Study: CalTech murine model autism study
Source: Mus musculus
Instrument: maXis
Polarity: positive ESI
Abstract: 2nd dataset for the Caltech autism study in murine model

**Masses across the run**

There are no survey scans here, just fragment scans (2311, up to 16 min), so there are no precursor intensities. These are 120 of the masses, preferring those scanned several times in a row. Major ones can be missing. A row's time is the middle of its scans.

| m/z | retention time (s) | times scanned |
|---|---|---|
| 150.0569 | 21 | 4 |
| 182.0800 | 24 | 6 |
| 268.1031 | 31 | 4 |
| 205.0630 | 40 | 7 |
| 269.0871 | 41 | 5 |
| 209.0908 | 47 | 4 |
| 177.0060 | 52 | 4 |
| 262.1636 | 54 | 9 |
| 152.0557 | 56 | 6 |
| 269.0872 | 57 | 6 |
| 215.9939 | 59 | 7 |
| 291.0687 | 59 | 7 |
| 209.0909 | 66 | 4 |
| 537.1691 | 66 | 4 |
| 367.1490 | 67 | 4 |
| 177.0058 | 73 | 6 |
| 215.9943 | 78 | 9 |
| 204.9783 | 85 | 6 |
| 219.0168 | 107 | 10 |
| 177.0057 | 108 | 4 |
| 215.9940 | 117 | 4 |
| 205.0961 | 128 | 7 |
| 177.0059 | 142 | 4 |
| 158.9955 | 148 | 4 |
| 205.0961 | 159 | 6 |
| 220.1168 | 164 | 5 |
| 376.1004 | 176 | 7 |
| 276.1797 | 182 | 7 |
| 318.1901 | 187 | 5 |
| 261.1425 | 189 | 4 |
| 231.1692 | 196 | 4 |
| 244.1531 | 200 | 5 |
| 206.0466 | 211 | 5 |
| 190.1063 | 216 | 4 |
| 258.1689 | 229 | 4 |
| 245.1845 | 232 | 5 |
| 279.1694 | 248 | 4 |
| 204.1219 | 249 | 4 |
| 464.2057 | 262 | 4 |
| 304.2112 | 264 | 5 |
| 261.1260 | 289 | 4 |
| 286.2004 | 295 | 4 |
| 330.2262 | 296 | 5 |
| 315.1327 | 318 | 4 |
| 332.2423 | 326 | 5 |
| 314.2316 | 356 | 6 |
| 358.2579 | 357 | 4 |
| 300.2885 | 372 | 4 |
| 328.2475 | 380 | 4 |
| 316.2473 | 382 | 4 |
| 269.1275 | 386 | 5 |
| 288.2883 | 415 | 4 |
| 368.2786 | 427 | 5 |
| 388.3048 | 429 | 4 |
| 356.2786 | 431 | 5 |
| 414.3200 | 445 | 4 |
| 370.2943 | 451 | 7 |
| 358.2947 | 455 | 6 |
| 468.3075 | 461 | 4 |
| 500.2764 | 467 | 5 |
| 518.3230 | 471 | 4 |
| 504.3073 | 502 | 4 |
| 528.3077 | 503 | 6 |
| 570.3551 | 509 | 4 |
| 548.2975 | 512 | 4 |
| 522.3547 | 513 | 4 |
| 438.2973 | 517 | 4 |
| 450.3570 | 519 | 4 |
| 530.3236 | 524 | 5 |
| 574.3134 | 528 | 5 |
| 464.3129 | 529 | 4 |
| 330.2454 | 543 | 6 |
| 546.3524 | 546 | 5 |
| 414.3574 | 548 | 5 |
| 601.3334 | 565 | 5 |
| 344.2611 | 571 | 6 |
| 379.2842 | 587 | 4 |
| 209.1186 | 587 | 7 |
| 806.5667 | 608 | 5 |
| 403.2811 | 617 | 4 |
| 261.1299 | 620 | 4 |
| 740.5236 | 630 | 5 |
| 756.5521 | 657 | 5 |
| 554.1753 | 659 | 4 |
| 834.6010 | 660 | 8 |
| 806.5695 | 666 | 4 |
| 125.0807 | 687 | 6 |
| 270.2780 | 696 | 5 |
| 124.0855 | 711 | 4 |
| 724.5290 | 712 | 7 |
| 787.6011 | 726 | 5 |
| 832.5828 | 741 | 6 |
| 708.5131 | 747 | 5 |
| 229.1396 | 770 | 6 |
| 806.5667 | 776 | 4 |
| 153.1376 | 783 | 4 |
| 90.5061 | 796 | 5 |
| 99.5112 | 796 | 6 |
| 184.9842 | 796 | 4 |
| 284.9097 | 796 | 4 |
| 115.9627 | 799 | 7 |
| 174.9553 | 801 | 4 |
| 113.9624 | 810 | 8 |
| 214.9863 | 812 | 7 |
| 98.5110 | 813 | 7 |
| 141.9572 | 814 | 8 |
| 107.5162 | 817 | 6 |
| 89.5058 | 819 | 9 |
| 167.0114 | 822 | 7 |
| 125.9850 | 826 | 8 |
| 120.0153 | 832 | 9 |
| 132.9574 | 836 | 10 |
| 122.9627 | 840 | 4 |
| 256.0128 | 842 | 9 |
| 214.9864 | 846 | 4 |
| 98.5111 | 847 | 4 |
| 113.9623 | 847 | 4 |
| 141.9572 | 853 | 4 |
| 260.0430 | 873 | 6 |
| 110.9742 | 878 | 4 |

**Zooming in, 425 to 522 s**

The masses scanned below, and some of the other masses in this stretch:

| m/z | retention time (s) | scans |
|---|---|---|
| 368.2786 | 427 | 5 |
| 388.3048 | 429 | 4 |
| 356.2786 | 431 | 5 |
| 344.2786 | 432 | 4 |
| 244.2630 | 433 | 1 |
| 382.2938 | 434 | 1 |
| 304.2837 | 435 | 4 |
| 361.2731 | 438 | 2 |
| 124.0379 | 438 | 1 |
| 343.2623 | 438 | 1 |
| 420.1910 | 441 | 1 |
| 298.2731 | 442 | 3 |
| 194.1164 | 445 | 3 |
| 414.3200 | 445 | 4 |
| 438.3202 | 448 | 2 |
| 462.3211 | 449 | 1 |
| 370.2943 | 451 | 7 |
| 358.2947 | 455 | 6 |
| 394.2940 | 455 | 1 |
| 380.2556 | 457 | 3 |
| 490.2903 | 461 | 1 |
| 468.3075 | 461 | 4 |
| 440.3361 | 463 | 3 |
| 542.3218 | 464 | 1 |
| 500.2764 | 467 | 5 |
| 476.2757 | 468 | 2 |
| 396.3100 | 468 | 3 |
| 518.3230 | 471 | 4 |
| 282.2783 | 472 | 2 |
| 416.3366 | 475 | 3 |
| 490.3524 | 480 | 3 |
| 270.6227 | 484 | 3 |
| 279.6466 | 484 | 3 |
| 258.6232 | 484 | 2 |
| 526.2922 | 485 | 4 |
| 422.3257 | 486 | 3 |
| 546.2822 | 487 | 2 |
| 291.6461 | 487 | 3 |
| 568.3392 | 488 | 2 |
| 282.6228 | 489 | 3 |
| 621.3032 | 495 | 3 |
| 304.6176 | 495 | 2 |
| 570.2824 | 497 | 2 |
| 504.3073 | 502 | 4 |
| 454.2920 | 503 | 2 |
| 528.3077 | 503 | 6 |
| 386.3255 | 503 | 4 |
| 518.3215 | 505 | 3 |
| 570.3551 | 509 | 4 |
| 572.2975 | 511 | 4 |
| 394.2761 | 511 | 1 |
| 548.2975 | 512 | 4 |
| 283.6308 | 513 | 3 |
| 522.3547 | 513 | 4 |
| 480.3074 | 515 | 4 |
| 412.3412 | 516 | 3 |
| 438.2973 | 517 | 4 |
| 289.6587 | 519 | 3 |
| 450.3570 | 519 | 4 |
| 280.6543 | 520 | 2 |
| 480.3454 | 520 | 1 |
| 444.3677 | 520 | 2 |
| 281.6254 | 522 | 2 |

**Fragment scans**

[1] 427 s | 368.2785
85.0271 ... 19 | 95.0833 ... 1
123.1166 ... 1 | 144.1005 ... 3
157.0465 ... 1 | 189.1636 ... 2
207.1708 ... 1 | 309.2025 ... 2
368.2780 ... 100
Lipid: CAR 14:2 (C21H37NO4, [M+H]+).
Assigned peaks:
85.0271 C4H5O2+
123.1166 C9H15+
144.1005 C7H14NO2+
189.1636 C14H21+ (C7H17NO4 lost)
309.2025 C18H29O4+ (C3H9N lost)
368.2780 precursor

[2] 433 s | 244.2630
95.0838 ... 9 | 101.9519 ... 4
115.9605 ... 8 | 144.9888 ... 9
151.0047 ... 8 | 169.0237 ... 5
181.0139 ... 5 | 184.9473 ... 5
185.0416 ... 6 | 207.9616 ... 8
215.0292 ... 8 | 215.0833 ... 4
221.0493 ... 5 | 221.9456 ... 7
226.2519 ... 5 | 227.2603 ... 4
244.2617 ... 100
Ion formula probably C15H34NO+.

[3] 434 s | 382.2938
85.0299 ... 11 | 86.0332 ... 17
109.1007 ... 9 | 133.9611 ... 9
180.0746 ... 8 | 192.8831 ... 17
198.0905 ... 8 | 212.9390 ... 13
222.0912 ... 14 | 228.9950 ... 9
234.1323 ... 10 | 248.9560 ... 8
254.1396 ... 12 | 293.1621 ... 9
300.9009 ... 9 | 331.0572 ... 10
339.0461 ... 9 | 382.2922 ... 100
Ion formula probably C22H40NO4+. This scan alone may not settle the call.

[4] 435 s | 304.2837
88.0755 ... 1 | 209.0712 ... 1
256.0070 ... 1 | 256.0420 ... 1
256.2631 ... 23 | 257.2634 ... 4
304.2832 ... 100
The ion is C17H38NO3+.
Assigned peaks:
88.0755 C4H10NO+
256.2631 C16H34NO+ (CH4O2 lost)
304.2832 precursor

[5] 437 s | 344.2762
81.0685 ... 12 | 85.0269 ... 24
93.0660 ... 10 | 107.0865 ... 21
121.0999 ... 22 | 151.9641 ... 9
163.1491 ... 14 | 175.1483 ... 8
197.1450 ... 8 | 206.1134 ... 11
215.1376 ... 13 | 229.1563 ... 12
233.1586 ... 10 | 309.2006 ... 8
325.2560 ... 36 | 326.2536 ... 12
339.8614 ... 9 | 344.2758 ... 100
Ion formula probably C19H38NO4+. This scan alone may not settle the call.

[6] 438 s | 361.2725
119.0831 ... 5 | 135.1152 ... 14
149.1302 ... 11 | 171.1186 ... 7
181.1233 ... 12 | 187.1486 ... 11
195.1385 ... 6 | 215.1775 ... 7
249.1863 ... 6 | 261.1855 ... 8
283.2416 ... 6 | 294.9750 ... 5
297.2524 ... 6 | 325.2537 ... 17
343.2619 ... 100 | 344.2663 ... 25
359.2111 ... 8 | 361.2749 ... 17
The ion is C23H37O3+.
Assigned peaks:
135.1152 C10H15+
149.1302 C11H17+
215.1775 C16H23+ (C7H14O3 lost)
283.2416 C21H31+ (C2H6O3 lost)
343.2619 C23H35O2+ (H2O lost)
361.2749 precursor

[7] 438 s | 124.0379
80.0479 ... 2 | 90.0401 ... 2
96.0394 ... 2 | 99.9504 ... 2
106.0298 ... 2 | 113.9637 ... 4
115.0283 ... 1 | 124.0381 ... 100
Ion formula probably C6H6NO2+. This scan alone may not settle the call.

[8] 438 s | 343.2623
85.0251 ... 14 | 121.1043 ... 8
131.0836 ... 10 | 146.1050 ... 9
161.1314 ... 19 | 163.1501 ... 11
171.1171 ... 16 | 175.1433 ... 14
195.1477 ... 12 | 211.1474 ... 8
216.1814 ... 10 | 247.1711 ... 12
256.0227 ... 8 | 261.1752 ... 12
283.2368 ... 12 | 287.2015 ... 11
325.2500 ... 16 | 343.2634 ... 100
The ion is C23H35O2+.

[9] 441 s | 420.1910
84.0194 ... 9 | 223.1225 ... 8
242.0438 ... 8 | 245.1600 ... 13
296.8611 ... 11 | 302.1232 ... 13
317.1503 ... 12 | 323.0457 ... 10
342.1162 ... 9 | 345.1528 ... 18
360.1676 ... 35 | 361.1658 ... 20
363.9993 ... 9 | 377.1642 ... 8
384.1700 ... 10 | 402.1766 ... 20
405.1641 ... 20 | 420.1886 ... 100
Formula C21H26FN3O5 ([M+H]+), rings plus double bonds: 10. No structure assigned.
Assigned peaks:
342.1162 C18H18N2O5+•
345.1528 C19H23NO5+•
360.1676 C19H23FN3O3+ (C2H4O2 lost)
361.1658 C20H24FNO4+•
384.1700 C21H23FN3O3+ (2 H2O lost)
402.1766 C21H25FN3O4+ (H2O lost)
405.1641 C20H24FN3O5+•
420.1886 precursor

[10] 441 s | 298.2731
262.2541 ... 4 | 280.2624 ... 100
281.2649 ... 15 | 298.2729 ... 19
The ion is C18H36NO2+. This scan alone may not settle the call.
Assigned peaks:
280.2624 C18H34NO+ (H2O lost)
298.2729 precursor

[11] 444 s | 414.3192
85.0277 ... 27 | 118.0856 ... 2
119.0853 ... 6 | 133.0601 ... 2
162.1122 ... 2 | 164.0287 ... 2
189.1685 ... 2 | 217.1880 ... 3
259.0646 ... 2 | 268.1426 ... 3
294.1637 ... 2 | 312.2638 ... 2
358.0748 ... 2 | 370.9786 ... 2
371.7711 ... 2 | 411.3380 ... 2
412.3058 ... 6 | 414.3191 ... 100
Ion formula probably C23H44NO5+.
Assigned peaks:
85.0277 C4H5O2+
118.0856 C5H12NO2+
119.0853 C9H11+
162.1122 C7H16NO3+
414.3191 precursor

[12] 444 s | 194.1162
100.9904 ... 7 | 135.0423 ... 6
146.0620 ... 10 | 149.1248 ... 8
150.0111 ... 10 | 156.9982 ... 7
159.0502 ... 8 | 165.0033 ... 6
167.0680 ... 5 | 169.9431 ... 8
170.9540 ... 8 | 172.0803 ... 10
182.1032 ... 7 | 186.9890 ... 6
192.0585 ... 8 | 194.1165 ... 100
Ion formula probably C11H16NO2+. This scan alone may not settle the call.

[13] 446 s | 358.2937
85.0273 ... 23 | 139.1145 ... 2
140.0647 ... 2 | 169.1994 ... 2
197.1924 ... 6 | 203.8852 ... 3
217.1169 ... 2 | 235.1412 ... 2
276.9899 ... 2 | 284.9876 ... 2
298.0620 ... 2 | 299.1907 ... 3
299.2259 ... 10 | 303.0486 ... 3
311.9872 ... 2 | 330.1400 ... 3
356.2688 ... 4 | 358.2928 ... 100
Ion formula probably C20H40NO4+.

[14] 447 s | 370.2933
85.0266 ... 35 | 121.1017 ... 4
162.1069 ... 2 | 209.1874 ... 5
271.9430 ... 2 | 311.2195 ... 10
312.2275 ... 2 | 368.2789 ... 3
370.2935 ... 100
The ion is C21H40NO4+.
Assigned peaks:
85.0266 C4H5O2+
209.1874 C14H25O+ (C7H15NO3 lost)
311.2195 C18H31O4+ (C3H9N lost)
370.2935 precursor

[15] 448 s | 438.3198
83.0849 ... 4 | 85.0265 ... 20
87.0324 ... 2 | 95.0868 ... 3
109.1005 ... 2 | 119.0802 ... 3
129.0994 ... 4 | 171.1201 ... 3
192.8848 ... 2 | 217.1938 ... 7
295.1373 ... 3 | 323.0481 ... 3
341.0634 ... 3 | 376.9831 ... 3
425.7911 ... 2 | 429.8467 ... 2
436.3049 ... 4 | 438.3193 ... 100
Ion formula probably C25H44NO5+.

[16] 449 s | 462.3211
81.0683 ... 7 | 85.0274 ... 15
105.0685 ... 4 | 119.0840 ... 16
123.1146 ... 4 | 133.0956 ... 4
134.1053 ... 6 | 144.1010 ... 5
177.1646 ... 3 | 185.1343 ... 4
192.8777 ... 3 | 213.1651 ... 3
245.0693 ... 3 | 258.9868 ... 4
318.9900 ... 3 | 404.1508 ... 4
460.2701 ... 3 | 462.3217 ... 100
The ion is C27H44NO5+.

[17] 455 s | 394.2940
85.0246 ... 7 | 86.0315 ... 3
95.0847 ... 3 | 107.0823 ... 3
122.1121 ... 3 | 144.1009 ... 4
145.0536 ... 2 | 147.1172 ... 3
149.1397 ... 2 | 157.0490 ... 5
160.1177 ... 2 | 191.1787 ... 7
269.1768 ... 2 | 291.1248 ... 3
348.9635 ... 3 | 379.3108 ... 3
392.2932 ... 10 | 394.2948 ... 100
Ion formula probably C23H40NO4+. This scan alone may not settle the call.

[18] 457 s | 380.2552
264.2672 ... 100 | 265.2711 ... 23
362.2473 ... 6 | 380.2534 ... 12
The ion is C18H39NO5P+.

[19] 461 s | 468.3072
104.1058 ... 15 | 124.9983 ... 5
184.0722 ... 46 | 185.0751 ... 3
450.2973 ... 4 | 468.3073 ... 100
LPC 14:0, C22H46NO7P, [M+H]+; lysophosphatidylcholine by its class-specific fragments.
Assigned peaks:
104.1058 C5H14NO+
124.9983 C2H6O4P+
184.0722 C5H15NO4P+
450.2973 C22H45NO6P+ (H2O lost)
468.3073 precursor

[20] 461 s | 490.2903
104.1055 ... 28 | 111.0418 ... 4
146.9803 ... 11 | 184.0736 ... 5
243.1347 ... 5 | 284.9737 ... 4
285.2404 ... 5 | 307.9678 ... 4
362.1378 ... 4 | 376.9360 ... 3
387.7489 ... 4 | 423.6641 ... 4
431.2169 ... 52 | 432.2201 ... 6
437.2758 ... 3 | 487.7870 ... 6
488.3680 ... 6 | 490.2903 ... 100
Elutes with scan 19, and the two masses fit one molecule, C22H46NO7P, as [M+H]+ there and [M+Na]+ here. Probably LPC 14:0, C22H46NO7P, as [M+Na]+.
Assigned peaks:
104.1055 C5H14NO+
111.0418 C4H8NaO2+
146.9803 C2H5NaO4P+
285.2404 C17H33O3+
431.2169 C19H37NaO7P+ (C3H9N lost)
490.2903 precursor

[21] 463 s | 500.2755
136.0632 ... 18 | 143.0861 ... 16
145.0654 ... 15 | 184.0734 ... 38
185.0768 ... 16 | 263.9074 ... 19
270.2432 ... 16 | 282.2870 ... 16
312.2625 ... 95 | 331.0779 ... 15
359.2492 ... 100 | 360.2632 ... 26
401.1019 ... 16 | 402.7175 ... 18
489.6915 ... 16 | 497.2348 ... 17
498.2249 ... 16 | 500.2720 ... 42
The ion is C25H43NO7P+. This scan alone may not settle the call.
Assigned peaks:
331.0779 C13H18NO7P+•
360.2632 C19H39NO3P+ (C6H4O4 lost)
500.2720 precursor

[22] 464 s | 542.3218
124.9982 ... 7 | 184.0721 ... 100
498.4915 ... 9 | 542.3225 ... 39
A weak lead: LPC 20:5, C28H48NO7P, [M+H]+. This scan alone may not settle the call.
Assigned peaks:
124.9982 C2H6O4P+
184.0721 C5H15NO4P+

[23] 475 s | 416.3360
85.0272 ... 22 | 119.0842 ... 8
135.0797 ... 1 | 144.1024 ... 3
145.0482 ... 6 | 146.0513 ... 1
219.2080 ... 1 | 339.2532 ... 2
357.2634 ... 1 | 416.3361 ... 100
The ion is C23H46NO5+. Class: Fatty Acyls.
Assigned peaks:
85.0272 C4H5O2+
119.0842 C9H11+
135.0797 C9H11O+
145.0482 C6H9O4+
219.2080 C16H27+
357.2634 C20H37O5+ (C3H9N lost)
416.3361 precursor

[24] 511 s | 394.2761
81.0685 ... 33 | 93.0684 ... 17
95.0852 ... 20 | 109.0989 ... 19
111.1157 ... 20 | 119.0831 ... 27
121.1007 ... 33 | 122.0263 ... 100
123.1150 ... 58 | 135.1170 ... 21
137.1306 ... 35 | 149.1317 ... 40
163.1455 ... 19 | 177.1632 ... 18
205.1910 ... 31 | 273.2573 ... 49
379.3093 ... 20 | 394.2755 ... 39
C23H40NO2S+; most likely C23H39NO2S as [M+H]+. No structure assigned.
Assigned peaks:
81.0685 C6H9+
93.0684 C7H9+
95.0852 C7H11+
111.1157 C8H15+
121.1007 C9H13+
122.0263 C3H8NO2S+
123.1150 C9H15+
135.1170 C10H15+
137.1306 C10H17+
149.1317 C11H17+
163.1455 C12H19+
177.1632 C13H21+
394.2755 precursor
Ranked candidates for C23H39NO2S [M+H]+:
S-geranylgeranyl-cysteine, CC(C)=CCCC(C)=CCCC(C)=CCCC(C)=CCSCC(N)C(=O)O: 26%
CC(C)=CCCC(C)=CCC(C=C(C)CCC=C(C)C)SCC(N)C(=O)O: 6%
CC(C)=CCCC(C)=CCCC(C)=CCCC(C)=CCNC(CS)C(=O)O: 6%
something else: 62%

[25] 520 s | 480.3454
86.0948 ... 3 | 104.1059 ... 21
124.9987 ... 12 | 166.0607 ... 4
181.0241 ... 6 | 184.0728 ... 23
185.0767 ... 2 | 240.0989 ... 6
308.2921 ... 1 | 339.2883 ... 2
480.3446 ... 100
C24H51NO6P+; most likely C24H50NO6P as [M+H]+. No structure assigned.
Assigned peaks:
86.0948 C5H12N+
104.1059 C5H14NO+
124.9987 C2H6O4P+
166.0607 C5H13NO3P+
181.0241 C5H10O5P+
184.0728 C5H15NO4P+
308.2921 C20H38NO+
339.2883 C21H39O3+
480.3446 precursor

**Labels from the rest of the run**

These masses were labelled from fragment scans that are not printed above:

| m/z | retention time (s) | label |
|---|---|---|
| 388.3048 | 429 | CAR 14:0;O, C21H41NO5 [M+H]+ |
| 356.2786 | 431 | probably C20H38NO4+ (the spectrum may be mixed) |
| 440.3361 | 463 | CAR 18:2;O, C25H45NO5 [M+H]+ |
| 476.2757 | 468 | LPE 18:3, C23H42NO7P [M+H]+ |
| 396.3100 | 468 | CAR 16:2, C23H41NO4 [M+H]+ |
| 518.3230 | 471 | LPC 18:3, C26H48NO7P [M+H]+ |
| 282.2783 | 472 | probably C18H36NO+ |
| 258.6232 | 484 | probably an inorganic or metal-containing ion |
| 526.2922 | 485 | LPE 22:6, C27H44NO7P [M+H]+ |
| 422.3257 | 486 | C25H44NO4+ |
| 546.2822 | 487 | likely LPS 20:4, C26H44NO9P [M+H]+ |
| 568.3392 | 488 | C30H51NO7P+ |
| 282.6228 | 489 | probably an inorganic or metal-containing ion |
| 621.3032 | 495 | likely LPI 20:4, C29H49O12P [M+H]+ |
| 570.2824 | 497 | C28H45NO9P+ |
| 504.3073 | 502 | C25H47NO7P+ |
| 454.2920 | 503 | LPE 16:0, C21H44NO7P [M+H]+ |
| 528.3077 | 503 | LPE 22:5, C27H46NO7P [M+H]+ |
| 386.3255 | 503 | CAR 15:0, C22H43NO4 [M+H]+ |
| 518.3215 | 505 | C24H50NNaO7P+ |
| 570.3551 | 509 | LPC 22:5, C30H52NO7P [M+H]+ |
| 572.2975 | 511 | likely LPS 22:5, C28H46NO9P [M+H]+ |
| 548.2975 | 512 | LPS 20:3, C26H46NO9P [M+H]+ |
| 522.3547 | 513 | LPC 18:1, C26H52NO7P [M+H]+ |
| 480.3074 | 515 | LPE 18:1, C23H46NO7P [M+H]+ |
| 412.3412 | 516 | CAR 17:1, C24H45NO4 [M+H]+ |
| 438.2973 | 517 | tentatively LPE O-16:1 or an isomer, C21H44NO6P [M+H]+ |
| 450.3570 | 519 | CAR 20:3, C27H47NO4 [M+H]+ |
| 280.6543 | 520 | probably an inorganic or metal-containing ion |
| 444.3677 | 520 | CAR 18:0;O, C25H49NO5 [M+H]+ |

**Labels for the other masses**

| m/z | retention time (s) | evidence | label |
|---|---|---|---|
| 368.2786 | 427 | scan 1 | CAR 14:2, C21H37NO4 [M+H]+ |
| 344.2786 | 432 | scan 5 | tentatively C19H38NO4+ |
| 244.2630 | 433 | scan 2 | tentatively C15H34NO+ |
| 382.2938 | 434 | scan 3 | tentatively C22H40NO4+ |
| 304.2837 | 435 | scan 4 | C17H38NO3+ |
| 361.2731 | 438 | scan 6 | C23H37O3+ |
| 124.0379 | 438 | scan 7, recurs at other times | tentatively C6H6NO2+ (perhaps background, or a peak's tail) |
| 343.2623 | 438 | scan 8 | probably C23H35O2+ |
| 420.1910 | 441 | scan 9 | probably C21H26FN3O5 [M+H]+ |
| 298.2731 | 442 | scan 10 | probably C18H36NO2+ |
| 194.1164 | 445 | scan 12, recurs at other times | tentatively C11H16NO2+ (perhaps background, or a peak's tail) |
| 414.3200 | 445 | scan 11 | tentatively C23H44NO5+ |
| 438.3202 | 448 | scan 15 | tentatively C25H44NO5+ |
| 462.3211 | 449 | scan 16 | probably C27H44NO5+ |
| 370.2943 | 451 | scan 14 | C21H40NO4+ |
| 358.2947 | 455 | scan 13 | tentatively C20H40NO4+ |
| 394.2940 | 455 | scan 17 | tentatively C23H40NO4+ |
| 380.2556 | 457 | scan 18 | probably C18H39NO5P+ |
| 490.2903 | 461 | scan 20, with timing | probably [M+Na]+ of the molecule that gives 468.3075 (LPC 14:0) |
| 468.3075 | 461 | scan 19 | LPC 14:0, C22H46NO7P [M+H]+ |
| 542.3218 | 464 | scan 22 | tentatively LPC 20:5, C28H48NO7P [M+H]+ |
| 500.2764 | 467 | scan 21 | probably C25H43NO7P+ |
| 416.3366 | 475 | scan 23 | C23H46NO5+ |
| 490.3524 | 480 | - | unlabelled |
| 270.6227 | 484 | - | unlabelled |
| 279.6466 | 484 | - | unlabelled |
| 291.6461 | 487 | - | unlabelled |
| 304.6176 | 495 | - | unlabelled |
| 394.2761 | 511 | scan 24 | probably C23H39NO2S [M+H]+ |
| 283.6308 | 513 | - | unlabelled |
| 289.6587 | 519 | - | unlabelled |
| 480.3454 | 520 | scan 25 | probably C24H50NO6P [M+H]+ |
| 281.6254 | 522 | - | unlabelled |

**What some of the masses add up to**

- At 461 s, 2 masses probably come from one molecule, LPC 14:0 (C22H46NO7P): 468.3075 [M+H]+ and 490.2903 [M+Na]+.